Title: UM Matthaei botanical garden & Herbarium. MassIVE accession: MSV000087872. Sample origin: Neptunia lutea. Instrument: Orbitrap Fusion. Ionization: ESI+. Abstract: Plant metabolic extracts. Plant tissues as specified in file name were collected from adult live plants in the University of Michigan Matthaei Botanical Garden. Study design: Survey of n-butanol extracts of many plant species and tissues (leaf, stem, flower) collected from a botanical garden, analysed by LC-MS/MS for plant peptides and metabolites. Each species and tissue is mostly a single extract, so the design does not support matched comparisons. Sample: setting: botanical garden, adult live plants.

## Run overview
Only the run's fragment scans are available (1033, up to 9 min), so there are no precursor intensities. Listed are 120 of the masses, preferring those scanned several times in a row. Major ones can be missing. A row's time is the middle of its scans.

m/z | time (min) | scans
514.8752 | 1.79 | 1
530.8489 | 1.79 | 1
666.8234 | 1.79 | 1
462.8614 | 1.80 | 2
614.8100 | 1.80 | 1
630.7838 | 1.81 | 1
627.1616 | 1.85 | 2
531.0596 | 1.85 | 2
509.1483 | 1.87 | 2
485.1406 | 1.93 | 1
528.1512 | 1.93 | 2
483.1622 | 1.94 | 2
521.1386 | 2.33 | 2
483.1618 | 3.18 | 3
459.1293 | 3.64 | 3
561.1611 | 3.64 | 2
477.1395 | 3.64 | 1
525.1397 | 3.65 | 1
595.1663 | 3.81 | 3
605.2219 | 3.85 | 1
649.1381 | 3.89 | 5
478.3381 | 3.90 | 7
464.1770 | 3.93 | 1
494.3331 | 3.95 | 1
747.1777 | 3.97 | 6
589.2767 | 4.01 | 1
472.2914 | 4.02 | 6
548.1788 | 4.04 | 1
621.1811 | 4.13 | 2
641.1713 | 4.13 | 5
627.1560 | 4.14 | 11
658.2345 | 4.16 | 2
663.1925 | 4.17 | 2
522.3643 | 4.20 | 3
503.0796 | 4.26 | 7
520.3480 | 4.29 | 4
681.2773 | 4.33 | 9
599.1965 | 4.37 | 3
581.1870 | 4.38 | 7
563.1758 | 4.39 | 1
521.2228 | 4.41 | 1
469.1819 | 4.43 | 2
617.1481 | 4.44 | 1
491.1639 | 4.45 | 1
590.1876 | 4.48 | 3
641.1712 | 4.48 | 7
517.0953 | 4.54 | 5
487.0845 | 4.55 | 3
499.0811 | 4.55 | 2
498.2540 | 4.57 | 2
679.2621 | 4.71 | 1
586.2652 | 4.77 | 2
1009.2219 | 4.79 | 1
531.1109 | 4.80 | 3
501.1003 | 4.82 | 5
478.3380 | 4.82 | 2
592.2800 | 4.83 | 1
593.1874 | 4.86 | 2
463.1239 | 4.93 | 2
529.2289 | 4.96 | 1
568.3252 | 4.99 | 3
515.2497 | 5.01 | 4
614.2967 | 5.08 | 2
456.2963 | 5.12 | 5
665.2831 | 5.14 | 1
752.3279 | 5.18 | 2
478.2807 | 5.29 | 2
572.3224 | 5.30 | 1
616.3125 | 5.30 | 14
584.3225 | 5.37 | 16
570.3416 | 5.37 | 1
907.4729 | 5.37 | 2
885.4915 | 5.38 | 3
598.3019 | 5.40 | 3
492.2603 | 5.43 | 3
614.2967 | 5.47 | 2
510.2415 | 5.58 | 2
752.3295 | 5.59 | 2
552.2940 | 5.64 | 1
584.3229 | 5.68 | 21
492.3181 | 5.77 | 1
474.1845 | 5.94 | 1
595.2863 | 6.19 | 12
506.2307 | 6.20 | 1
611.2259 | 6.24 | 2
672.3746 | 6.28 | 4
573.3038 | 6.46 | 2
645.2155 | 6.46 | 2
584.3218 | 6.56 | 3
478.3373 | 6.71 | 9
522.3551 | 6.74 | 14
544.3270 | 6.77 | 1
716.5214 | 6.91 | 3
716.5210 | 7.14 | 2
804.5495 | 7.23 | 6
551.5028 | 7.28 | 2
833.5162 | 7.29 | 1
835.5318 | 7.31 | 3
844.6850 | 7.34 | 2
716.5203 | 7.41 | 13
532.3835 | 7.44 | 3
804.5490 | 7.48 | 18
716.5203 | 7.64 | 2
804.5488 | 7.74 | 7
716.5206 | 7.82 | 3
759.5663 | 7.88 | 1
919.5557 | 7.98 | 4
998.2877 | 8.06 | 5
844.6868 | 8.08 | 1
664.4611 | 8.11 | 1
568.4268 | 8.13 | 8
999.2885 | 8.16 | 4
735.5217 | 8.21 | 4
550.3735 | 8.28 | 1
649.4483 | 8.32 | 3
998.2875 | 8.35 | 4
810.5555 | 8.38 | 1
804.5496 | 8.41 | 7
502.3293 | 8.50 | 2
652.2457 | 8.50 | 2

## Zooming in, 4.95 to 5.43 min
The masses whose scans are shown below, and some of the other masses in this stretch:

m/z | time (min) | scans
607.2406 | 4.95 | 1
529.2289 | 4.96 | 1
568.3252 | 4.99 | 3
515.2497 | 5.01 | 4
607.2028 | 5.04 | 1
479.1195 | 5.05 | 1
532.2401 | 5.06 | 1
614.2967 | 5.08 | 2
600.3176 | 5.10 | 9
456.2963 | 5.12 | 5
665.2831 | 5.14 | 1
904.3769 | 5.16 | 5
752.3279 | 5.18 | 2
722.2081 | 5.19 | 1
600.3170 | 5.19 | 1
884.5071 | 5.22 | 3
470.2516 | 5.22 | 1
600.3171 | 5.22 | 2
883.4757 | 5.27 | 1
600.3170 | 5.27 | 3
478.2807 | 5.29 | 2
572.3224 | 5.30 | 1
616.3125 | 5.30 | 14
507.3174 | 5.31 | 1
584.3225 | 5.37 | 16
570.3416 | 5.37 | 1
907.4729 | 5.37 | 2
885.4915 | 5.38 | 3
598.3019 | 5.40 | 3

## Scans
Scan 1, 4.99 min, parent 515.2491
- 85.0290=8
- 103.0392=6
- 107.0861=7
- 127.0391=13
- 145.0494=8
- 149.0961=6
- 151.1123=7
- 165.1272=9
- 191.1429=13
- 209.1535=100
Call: The ion is C25H39O11+. (p = 1.00). Likely class: Saccharolipids.
Fragment ions:
- m/z 209.1535 C13H21O2+
- m/z 191.1429 C13H19O+
- m/z 165.1272 C11H17O+
- m/z 151.1123 C10H15O+
- m/z 149.0961 C10H13O+
- m/z 145.0494 C6H9O4+
- m/z 127.0391 C6H7O3+
- m/z 107.0861 C8H11+
- m/z 103.0392 C4H7O3+
- m/z 85.0290 C4H5O2+

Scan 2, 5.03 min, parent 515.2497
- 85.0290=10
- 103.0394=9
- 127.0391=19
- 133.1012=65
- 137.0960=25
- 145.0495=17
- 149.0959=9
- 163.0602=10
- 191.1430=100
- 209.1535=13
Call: The ion is C25H39O11+. (p = 1.00).
Fragment ions:
- m/z 209.1535 C13H21O2+
- m/z 191.1430 C13H19O+
- m/z 163.0602 C6H11O5+
- m/z 149.0959 C10H13O+
- m/z 145.0495 C6H9O4+
- m/z 137.0960 C9H13O+
- m/z 133.1012 C10H13+
- m/z 127.0391 C6H7O3+
- m/z 103.0394 C4H7O3+
- m/z 85.0290 C4H5O2+

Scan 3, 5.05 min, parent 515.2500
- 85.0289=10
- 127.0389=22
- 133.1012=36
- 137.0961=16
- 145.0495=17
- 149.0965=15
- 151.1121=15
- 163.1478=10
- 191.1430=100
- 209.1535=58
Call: The ion is C25H39O11+. (p = 1.00). Likely class: Saccharolipids.
Fragment ions:
- m/z 209.1535 C13H21O2+
- m/z 191.1430 C13H19O+
- m/z 163.1478 C12H19+
- m/z 151.1121 C10H15O+
- m/z 149.0965 C10H13O+
- m/z 145.0495 C6H9O4+
- m/z 137.0961 C9H13O+
- m/z 133.1012 C10H13+
- m/z 127.0389 C6H7O3+
- m/z 85.0289 C4H5O2+

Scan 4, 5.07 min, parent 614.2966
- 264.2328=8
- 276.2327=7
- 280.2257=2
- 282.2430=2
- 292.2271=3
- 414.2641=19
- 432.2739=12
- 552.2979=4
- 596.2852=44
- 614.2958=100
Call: Precursor loses H2O to 596.2852. Ranked ion formulas (unconfirmed): C33H44NO10+, score 0.68; C28H49NNaO10S+, score 0.30. If C33H44NO10+: assigned product ions: 596.2852 C33H42NO9+, 552.2979 C32H42NO7+, 432.2739 C25H38NO5+, 414.2641 C25H36NO4+, 292.2271 C18H30NO2+, 282.2430 C17H32NO2+, 276.2327 C18H30NO+, 264.2328 C17H30NO+. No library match.

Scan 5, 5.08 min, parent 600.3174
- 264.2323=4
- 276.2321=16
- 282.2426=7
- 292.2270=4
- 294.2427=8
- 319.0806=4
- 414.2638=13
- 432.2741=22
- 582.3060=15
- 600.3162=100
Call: Tentative composition C33H46NO9+. (p = 0.64).
Fragment ions:
- m/z 600.3162 C33H46NO9+ (precursor)
- m/z 582.3060 C33H44NO8+ (H2O lost)
- m/z 432.2741 C25H38NO5+
- m/z 414.2638 C25H36NO4+
- m/z 319.0806 C16H15O7+
- m/z 294.2427 C18H32NO2+
- m/z 292.2270 C18H30NO2+
- m/z 282.2426 C17H32NO2+
- m/z 276.2321 C18H30NO+
- m/z 264.2323 C17H30NO+

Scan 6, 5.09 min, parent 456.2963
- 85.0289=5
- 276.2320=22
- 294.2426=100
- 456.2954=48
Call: Tentative composition C24H42NO7+. (p = 0.82).
Fragment ions:
- m/z 456.2954 C24H42NO7+ (precursor)
- m/z 294.2426 C18H32NO2+
- m/z 276.2320 C18H30NO+
- m/z 85.0289 C4H5O2+

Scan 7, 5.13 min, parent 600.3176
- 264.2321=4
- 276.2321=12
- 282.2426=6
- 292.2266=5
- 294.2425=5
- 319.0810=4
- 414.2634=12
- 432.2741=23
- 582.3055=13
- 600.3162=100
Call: Tentative composition C33H46NO9+. (p = 0.64).
Fragment ions:
- m/z 600.3162 C33H46NO9+ (precursor)
- m/z 582.3055 C33H44NO8+ (H2O lost)
- m/z 432.2741 C25H38NO5+
- m/z 414.2634 C25H36NO4+
- m/z 319.0810 C16H15O7+
- m/z 294.2425 C18H32NO2+
- m/z 292.2266 C18H30NO2+
- m/z 282.2426 C17H32NO2+
- m/z 276.2321 C18H30NO+
- m/z 264.2321 C17H30NO+

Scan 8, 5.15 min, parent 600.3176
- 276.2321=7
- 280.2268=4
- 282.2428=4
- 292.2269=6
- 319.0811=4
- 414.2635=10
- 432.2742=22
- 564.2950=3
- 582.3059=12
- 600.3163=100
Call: Tentative composition C33H46NO9+. (p = 0.64).
Fragment ions:
- m/z 600.3163 C33H46NO9+ (precursor)
- m/z 582.3059 C33H44NO8+ (H2O lost)
- m/z 564.2950 C33H42NO7+ (2 H2O lost)
- m/z 432.2742 C25H38NO5+
- m/z 414.2635 C25H36NO4+
- m/z 319.0811 C16H15O7+
- m/z 292.2269 C18H30NO2+
- m/z 282.2428 C17H32NO2+
- m/z 280.2268 C17H30NO2+
- m/z 276.2321 C18H30NO+

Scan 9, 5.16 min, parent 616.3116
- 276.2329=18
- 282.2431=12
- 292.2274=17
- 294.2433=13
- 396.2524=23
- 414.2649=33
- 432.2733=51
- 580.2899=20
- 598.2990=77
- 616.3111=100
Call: Precursor loses 2 H2O to 580.2899. Ranked ion formulas (unconfirmed): C33H46NO10+, score 0.87. If C33H46NO10+: fragments: 598.2990 C33H44NO9+, 580.2899 C33H42NO8+, 432.2733 C25H38NO5+, 414.2649 C25H36NO4+, 396.2524 C25H34NO3+, 294.2433 C18H32NO2+, 292.2274 C18H30NO2+, 282.2431 C17H32NO2+, 276.2329 C18H30NO+. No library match.

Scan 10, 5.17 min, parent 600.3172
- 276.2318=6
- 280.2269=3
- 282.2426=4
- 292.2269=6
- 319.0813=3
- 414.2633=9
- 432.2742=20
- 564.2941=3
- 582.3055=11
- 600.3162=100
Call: Tentative composition C33H46NO9+. (p = 0.64).
Fragment ions:
- m/z 600.3162 C33H46NO9+ (precursor)
- m/z 582.3055 C33H44NO8+ (H2O lost)
- m/z 564.2941 C33H42NO7+ (2 H2O lost)
- m/z 432.2742 C25H38NO5+
- m/z 414.2633 C25H36NO4+
- m/z 319.0813 C16H15O7+
- m/z 292.2269 C18H30NO2+
- m/z 282.2426 C17H32NO2+
- m/z 280.2269 C17H30NO2+
- m/z 276.2318 C18H30NO+

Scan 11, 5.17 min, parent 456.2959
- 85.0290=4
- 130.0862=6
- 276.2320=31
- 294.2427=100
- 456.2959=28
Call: Tentative composition C24H42NO7+. (p = 0.82).
Fragment ions:
- m/z 456.2959 C24H42NO7+ (precursor)
- m/z 294.2427 C18H32NO2+
- m/z 276.2320 C18H30NO+
- m/z 130.0862 C6H12NO2+

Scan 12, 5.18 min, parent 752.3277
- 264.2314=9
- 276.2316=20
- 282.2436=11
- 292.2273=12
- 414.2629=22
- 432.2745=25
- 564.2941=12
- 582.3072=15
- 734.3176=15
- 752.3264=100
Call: Precursor loses H2O to 734.3176. No formula scored well. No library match.

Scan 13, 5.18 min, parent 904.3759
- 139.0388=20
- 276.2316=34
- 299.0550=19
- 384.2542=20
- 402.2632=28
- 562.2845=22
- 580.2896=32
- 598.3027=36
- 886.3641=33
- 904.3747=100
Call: Precursor loses H2O to 886.3641. No formula scored well. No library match.

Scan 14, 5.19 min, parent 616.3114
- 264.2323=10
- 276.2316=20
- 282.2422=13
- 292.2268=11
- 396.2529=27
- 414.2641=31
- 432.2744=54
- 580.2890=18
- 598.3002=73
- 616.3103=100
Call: Precursor loses H2O to 598.3002, 2 H2O to 580.2890. Ranked ion formulas (unconfirmed): C33H46NO10+, score 0.77; C28H51NNaO10S+, score 0.12. If C33H46NO10+: peaks explained: 598.3002 C33H44NO9+, 580.2890 C33H42NO8+, 432.2744 C25H38NO5+, 414.2641 C25H36NO4+, 396.2529 C25H34NO3+, 292.2268 C18H30NO2+, 282.2422 C17H32NO2+, 276.2316 C18H30NO+, 264.2323 C17H30NO+. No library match.

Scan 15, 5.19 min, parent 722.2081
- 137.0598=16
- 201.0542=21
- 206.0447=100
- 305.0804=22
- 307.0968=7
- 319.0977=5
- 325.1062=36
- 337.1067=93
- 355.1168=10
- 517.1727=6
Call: Ranked ion formulas (unconfirmed): C36H36NO15+, score 0.47. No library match.

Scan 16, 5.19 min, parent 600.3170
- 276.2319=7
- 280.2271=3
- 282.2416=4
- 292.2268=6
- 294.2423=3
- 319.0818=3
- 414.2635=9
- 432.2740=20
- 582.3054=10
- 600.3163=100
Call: Tentative composition C33H46NO9+. (p = 0.64).
Fragment ions:
- m/z 600.3163 C33H46NO9+ (precursor)
- m/z 582.3054 C33H44NO8+ (H2O lost)
- m/z 432.2740 C25H38NO5+
- m/z 414.2635 C25H36NO4+
- m/z 319.0818 C16H15O7+
- m/z 294.2423 C18H32NO2+
- m/z 292.2268 C18H30NO2+
- m/z 282.2416 C17H32NO2+
- m/z 280.2271 C17H30NO2+
- m/z 276.2319 C18H30NO+

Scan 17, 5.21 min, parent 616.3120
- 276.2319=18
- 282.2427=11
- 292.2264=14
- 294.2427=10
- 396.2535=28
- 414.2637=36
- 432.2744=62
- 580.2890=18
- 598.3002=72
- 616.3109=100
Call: Precursor loses H2O to 598.3002. Ranked ion formulas (unconfirmed): C33H46NO10+, score 0.84; C28H51NNaO10S+, score 0.10. If C33H46NO10+: fragments: 598.3002 C33H44NO9+, 580.2890 C33H42NO8+, 432.2744 C25H38NO5+, 414.2637 C25H36NO4+, 396.2535 C25H34NO3+, 294.2427 C18H32NO2+, 292.2264 C18H30NO2+, 282.2427 C17H32NO2+, 276.2319 C18H30NO+. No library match.

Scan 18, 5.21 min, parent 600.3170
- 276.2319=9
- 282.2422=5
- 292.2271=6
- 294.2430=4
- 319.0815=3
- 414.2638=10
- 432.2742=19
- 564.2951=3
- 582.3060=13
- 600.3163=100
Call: Tentative composition C33H46NO9+. (p = 0.64).
Fragment ions:
- m/z 600.3163 C33H46NO9+ (precursor)
- m/z 582.3060 C33H44NO8+ (H2O lost)
- m/z 564.2951 C33H42NO7+ (2 H2O lost)
- m/z 432.2742 C25H38NO5+
- m/z 414.2638 C25H36NO4+
- m/z 319.0815 C16H15O7+
- m/z 294.2430 C18H32NO2+
- m/z 292.2271 C18H30NO2+
- m/z 282.2422 C17H32NO2+
- m/z 276.2319 C18H30NO+

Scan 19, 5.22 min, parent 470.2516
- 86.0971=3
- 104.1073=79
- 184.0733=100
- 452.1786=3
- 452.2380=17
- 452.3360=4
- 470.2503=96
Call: Tentative composition C20H41NO9P+. This ion alone may not settle the call. (p = 0.68).
Fragment ions:
- m/z 470.2503 C20H41NO9P+ (precursor)
- m/z 184.0733 C5H15NO4P+
- m/z 104.1073 C5H14NO+

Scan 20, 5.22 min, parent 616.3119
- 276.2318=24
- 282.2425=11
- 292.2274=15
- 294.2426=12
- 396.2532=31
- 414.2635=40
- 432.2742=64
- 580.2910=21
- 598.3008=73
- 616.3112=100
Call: Precursor loses H2O to 598.3008, 2 H2O to 580.2910. Ranked ion formulas (unconfirmed): C33H46NO10+, score 0.81; C28H51NNaO10S+, score 0.11. If C33H46NO10+: assigned ions: 598.3008 C33H44NO9+, 580.2910 C33H42NO8+, 432.2742 C25H38NO5+, 414.2635 C25H36NO4+, 396.2532 C25H34NO3+, 294.2426 C18H32NO2+, 292.2274 C18H30NO2+, 282.2425 C17H32NO2+, 276.2318 C18H30NO+. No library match.

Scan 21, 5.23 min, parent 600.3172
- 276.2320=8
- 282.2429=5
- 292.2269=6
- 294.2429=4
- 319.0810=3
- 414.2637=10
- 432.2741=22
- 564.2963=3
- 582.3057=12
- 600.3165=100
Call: Tentative composition C33H46NO9+. (p = 0.64).
Fragment ions:
- m/z 600.3165 C33H46NO9+ (precursor)
- m/z 582.3057 C33H44NO8+ (H2O lost)
- m/z 564.2963 C33H42NO7+ (2 H2O lost)
- m/z 432.2741 C25H38NO5+
- m/z 414.2637 C25H36NO4+
- m/z 319.0810 C16H15O7+
- m/z 294.2429 C18H32NO2+
- m/z 292.2269 C18H30NO2+
- m/z 282.2429 C17H32NO2+
- m/z 276.2320 C18H30NO+

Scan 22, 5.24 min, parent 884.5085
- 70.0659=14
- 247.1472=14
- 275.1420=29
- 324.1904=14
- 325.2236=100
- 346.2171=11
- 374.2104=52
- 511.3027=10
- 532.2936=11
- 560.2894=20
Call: Small ions: 70.0659 C4H8N+. No formula scored well. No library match.

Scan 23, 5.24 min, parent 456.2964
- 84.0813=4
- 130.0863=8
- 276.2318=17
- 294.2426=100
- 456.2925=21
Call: Tentative composition C24H42NO7+. (p = 0.82).
Fragment ions:
- m/z 456.2925 C24H42NO7+ (precursor)
- m/z 294.2426 C18H32NO2+
- m/z 276.2318 C18H30NO+
- m/z 130.0863 C6H12NO2+

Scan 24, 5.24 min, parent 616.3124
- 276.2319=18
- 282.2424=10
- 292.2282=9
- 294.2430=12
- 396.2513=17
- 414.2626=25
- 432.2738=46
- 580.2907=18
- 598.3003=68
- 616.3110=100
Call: Precursor loses H2O to 598.3003, 2 H2O to 580.2907. Ranked ion formulas (unconfirmed): C33H46NO10+, score 0.83. If C33H46NO10+: peaks explained: 598.3003 C33H44NO9+, 580.2907 C33H42NO8+, 432.2738 C25H38NO5+, 414.2626 C25H36NO4+, 294.2430 C18H32NO2+, 292.2282 C18H30NO2+, 282.2424 C17H32NO2+, 276.2319 C18H30NO+. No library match.

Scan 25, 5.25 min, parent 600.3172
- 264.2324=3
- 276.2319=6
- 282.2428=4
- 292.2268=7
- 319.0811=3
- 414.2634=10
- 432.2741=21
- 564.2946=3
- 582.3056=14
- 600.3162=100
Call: Tentative composition C33H46NO9+. (p = 0.64).
Fragment ions:
- m/z 600.3162 C33H46NO9+ (precursor)
- m/z 582.3056 C33H44NO8+ (H2O lost)
- m/z 564.2946 C33H42NO7+ (2 H2O lost)
- m/z 432.2741 C25H38NO5+
- m/z 414.2634 C25H36NO4+
- m/z 319.0811 C16H15O7+
- m/z 292.2268 C18H30NO2+
- m/z 282.2428 C17H32NO2+
- m/z 276.2319 C18H30NO+
- m/z 264.2324 C17H30NO+

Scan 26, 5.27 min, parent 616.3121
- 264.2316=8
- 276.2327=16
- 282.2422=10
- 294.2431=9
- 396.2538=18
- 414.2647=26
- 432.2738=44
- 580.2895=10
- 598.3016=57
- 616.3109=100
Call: Tentative composition C26H48NO15+. The selected precursor is its M+2 isotope peak. (p = 0.52)

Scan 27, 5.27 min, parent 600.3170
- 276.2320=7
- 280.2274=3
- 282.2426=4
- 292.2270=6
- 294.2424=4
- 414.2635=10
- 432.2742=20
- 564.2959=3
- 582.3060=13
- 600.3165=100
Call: Tentative composition C33H46NO9+. (p = 0.64).
Fragment ions:
- m/z 600.3165 C33H46NO9+ (precursor)
- m/z 582.3060 C33H44NO8+ (H2O lost)
- m/z 564.2959 C33H42NO7+ (2 H2O lost)
- m/z 432.2742 C25H38NO5+
- m/z 414.2635 C25H36NO4+
- m/z 294.2424 C18H32NO2+
- m/z 292.2270 C18H30NO2+
- m/z 282.2426 C17H32NO2+
- m/z 280.2274 C17H30NO2+
- m/z 276.2320 C18H30NO+

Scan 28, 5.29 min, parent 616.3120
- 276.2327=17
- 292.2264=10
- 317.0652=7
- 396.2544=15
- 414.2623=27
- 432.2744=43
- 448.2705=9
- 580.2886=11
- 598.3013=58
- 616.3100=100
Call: Precursor loses H2O to 598.3013. Ranked ion formulas (unconfirmed): C33H46NO10+, score 0.88. If C33H46NO10+: peaks explained: 598.3013 C33H44NO9+, 580.2886 C33H42NO8+, 448.2705 C25H38NO6+, 432.2744 C25H38NO5+, 396.2544 C25H34NO3+, 317.0652 C16H13O7+, 292.2264 C18H30NO2+, 276.2327 C18H30NO+. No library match.

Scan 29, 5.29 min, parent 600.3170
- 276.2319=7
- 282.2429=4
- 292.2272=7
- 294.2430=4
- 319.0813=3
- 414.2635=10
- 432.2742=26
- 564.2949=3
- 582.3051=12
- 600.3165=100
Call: Tentative composition C33H46NO9+. (p = 0.64).
Fragment ions:
- m/z 600.3165 C33H46NO9+ (precursor)
- m/z 582.3051 C33H44NO8+ (H2O lost)
- m/z 564.2949 C33H42NO7+ (2 H2O lost)
- m/z 432.2742 C25H38NO5+
- m/z 414.2635 C25H36NO4+
- m/z 319.0813 C16H15O7+
- m/z 294.2430 C18H32NO2+
- m/z 292.2272 C18H30NO2+
- m/z 282.2429 C17H32NO2+
- m/z 276.2319 C18H30NO+

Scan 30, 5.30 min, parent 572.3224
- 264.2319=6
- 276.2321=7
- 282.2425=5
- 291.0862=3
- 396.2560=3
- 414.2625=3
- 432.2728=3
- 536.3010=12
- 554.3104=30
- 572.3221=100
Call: Tentative composition C32H46NO8+. (p = 0.79).
Fragment ions:
- m/z 572.3221 C32H46NO8+ (precursor)
- m/z 554.3104 C32H44NO7+ (H2O lost)
- m/z 536.3010 C32H42NO6+ (2 H2O lost)
- m/z 414.2625 C25H36NO4+
- m/z 291.0862 C15H15O6+
- m/z 282.2425 C17H32NO2+
- m/z 276.2321 C18H30NO+
- m/z 264.2319 C17H30NO+

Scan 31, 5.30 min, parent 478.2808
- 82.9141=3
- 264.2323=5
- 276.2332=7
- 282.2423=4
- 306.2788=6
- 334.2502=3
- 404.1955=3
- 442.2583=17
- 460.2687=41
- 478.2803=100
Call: Tentative composition C26H40NO7+. (p = 0.78).
Ranked candidates for C26H39NO7 [M+H]+:
- COC1=C(CO)C(=O)OC1=C1OC2=CCCN3C(C(O)CCCC(C)C)CCCC3C2C1CO 12%
- none of these 88%
Fragment ions:
- m/z 478.2803 C26H40NO7+ (precursor)
- m/z 460.2687 C26H38NO6+ (H2O lost)
- m/z 442.2583 C26H36NO5+ (2 H2O lost)
- m/z 306.2788 C20H36NO+
- m/z 282.2423 C17H32NO2+
- m/z 276.2332 C18H30NO+
- m/z 264.2323 C17H30NO+

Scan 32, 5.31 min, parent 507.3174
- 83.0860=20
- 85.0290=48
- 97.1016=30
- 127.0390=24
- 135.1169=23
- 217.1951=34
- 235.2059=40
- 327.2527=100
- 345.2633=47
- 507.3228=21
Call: Tentative composition C25H47O10+. (p = 0.77).
Fragment ions:
- m/z 507.3228 C25H47O10+ (precursor)
- m/z 345.2633 C19H37O5+
- m/z 327.2527 C19H35O4+
- m/z 235.2059 C16H27O+
- m/z 217.1951 C16H25+
- m/z 135.1169 C10H15+
- m/z 127.0390 C6H7O3+
- m/z 97.1016 C7H13+
- m/z 85.0290 C4H5O2+
- m/z 83.0860 C6H11+

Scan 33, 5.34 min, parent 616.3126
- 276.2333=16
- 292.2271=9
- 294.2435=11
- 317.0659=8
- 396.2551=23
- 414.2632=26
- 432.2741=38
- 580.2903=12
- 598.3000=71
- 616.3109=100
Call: Precursor loses 2 H2O to 580.2903. Ranked ion formulas (unconfirmed): C33H46NO10+, score 0.69; C28H51NNaO10S+, score 0.26. If C33H46NO10+: assigned product ions: 598.3000 C33H44NO9+, 580.2903 C33H42NO8+, 432.2741 C25H38NO5+, 414.2632 C25H36NO4+, 396.2551 C25H34NO3+, 317.0659 C16H13O7+, 294.2435 C18H32NO2+, 292.2271 C18H30NO2+, 276.2333 C18H30NO+. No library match.

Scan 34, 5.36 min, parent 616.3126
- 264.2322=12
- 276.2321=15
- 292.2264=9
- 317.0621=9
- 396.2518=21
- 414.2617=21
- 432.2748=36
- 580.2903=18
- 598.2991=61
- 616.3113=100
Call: Precursor loses 2 H2O to 580.2903. No formula scored well. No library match.

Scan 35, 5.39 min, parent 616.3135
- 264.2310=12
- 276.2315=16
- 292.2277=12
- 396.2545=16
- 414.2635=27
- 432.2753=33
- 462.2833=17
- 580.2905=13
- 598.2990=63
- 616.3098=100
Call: Ranked ion formulas (unconfirmed): C33H46NO10+, score 0.72. If C33H46NO10+: fragments: 598.2990 C33H44NO9+, 580.2905 C33H42NO8+, 432.2753 C25H38NO5+, 414.2635 C25H36NO4+, 396.2545 C25H34NO3+, 292.2277 C18H30NO2+, 276.2315 C18H30NO+. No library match.

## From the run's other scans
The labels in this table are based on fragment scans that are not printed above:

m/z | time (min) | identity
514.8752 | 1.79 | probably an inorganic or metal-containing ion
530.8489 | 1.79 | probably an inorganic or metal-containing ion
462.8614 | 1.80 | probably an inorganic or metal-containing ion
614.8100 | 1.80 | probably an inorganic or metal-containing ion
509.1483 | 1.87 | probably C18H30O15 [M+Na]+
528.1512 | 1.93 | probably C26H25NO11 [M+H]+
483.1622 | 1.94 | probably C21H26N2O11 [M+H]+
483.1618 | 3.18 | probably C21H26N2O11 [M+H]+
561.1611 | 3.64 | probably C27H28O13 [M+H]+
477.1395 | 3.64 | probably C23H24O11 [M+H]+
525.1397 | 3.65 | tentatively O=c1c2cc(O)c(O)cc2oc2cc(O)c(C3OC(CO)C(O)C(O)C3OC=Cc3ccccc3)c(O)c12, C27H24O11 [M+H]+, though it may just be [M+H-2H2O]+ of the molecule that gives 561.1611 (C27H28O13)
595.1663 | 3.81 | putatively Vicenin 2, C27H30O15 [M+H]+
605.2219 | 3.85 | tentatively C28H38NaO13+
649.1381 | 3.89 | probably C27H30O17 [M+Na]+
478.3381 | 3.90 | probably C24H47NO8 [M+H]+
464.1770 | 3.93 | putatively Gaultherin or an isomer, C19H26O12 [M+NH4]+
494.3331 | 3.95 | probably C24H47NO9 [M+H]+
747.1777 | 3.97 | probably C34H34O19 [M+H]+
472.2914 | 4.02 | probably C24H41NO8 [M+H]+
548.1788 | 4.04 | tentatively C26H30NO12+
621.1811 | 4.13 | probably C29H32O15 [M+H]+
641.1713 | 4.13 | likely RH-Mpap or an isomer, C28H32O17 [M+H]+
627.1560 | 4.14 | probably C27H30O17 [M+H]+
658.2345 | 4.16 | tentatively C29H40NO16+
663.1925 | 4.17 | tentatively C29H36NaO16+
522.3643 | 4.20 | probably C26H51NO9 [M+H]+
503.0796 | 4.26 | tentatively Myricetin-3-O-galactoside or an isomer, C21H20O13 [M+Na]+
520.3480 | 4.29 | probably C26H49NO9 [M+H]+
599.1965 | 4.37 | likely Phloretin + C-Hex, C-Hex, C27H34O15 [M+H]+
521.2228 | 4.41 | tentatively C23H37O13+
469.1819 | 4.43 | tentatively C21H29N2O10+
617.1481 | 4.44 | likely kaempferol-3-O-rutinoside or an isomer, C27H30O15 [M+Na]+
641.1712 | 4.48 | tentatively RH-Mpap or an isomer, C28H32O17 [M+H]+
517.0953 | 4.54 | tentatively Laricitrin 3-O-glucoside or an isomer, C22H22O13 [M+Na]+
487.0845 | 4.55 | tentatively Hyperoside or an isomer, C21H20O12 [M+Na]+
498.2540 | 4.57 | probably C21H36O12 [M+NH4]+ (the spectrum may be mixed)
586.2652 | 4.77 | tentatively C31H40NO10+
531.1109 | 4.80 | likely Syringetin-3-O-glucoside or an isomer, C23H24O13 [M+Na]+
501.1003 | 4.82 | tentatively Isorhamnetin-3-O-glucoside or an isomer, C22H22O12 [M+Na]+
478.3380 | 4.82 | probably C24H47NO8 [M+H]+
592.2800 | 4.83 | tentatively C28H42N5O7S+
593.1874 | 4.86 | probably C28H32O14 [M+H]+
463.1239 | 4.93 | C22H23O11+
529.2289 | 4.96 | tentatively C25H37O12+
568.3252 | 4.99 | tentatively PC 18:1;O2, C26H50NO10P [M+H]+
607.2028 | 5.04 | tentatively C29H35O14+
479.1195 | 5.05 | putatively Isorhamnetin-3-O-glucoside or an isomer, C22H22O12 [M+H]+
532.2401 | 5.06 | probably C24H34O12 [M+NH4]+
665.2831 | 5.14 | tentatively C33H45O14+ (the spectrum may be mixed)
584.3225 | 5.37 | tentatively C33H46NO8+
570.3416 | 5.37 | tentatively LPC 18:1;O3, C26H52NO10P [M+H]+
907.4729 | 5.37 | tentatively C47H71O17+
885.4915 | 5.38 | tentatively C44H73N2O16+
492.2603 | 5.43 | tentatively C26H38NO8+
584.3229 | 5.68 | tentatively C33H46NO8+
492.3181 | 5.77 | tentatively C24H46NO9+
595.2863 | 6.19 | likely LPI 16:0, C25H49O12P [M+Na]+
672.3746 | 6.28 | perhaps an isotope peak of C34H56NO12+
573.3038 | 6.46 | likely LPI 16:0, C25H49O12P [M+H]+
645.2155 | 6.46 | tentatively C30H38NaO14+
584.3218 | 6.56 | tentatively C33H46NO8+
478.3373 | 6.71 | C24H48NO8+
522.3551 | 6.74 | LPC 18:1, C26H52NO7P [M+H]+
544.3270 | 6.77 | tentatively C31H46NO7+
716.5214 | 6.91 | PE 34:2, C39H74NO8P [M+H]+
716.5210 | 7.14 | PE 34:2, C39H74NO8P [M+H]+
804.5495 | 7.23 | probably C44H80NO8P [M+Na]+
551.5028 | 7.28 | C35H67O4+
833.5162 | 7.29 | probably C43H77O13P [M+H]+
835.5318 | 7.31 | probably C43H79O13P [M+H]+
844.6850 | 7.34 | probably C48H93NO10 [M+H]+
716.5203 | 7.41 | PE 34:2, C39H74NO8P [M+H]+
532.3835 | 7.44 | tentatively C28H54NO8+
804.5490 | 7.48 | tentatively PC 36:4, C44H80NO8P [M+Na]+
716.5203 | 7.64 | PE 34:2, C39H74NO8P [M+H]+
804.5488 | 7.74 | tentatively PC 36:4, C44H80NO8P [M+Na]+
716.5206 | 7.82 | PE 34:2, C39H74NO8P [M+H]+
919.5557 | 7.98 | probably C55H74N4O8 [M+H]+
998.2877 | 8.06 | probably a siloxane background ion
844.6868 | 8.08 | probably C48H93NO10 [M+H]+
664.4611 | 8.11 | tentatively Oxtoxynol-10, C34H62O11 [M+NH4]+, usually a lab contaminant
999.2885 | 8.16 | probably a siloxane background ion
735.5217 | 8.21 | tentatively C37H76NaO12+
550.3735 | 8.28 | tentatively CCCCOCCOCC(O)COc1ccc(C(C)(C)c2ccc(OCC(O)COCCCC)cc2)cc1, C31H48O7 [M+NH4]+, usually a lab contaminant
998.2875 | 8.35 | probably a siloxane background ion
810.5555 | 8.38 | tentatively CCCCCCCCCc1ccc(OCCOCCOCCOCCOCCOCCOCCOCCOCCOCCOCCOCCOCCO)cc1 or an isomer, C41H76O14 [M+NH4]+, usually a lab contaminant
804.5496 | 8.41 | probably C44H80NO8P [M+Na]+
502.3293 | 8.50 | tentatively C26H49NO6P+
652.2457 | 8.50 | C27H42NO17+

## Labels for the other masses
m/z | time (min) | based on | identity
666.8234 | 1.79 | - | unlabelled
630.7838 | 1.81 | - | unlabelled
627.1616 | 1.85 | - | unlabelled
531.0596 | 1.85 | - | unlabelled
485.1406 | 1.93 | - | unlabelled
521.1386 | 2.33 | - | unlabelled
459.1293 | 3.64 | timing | probably [M+H-H2O]+ of the molecule that gives 477.1395 (C23H24O11)
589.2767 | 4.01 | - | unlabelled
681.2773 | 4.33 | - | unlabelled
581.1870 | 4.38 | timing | probably [M+H-H2O]+ of the molecule that gives 599.1965 (likely Phloretin + C-Hex, C-Hex)
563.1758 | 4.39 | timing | probably [M+H-2H2O]+ of the molecule that gives 599.1965 (likely Phloretin + C-Hex, C-Hex)
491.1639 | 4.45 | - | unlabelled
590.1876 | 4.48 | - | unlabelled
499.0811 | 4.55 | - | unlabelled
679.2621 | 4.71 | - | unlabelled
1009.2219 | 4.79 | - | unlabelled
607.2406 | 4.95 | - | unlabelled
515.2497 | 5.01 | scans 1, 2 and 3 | C25H39O11+
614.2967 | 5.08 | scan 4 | unlabelled
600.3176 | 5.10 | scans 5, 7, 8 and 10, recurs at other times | tentatively C33H46NO9+ (perhaps background, or a peak's tail)
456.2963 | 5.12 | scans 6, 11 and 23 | tentatively C24H42NO7+
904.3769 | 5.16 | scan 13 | unlabelled
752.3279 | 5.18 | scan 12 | unlabelled
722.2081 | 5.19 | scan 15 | unlabelled
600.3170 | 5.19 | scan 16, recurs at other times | tentatively C33H46NO9+ (perhaps background, or a peak's tail)
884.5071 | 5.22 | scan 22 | unlabelled
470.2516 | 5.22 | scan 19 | tentatively C20H41NO9P+
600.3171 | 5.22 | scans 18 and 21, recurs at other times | tentatively C33H46NO9+ (perhaps background, or a peak's tail)
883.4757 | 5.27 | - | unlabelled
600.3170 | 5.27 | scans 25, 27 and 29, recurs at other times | tentatively C33H46NO9+ (perhaps background, or a peak's tail)
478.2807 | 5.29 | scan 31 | tentatively C26H40NO7+
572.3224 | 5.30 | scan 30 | tentatively C32H46NO8+
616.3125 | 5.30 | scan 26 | perhaps an isotope peak of C26H48NO15+
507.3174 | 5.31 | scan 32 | tentatively C25H47O10+
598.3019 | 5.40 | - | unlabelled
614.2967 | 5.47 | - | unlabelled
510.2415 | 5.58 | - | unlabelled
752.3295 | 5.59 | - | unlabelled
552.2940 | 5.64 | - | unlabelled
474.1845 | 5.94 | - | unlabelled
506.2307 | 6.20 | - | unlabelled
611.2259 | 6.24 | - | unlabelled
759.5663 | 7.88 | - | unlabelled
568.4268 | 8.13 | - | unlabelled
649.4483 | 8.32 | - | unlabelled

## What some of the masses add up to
- At 3.64 min, 2 masses probably come from one molecule, C23H24O11: 477.1395 [M+H]+ and 459.1293 [M+H-H2O]+.
- At 4.37 min, 3 masses probably come from one molecule, likely Phloretin + C-Hex, C-Hex (C27H34O15): 599.1965 [M+H]+, 581.1870 [M+H-H2O]+ and 563.1758 [M+H-2H2O]+.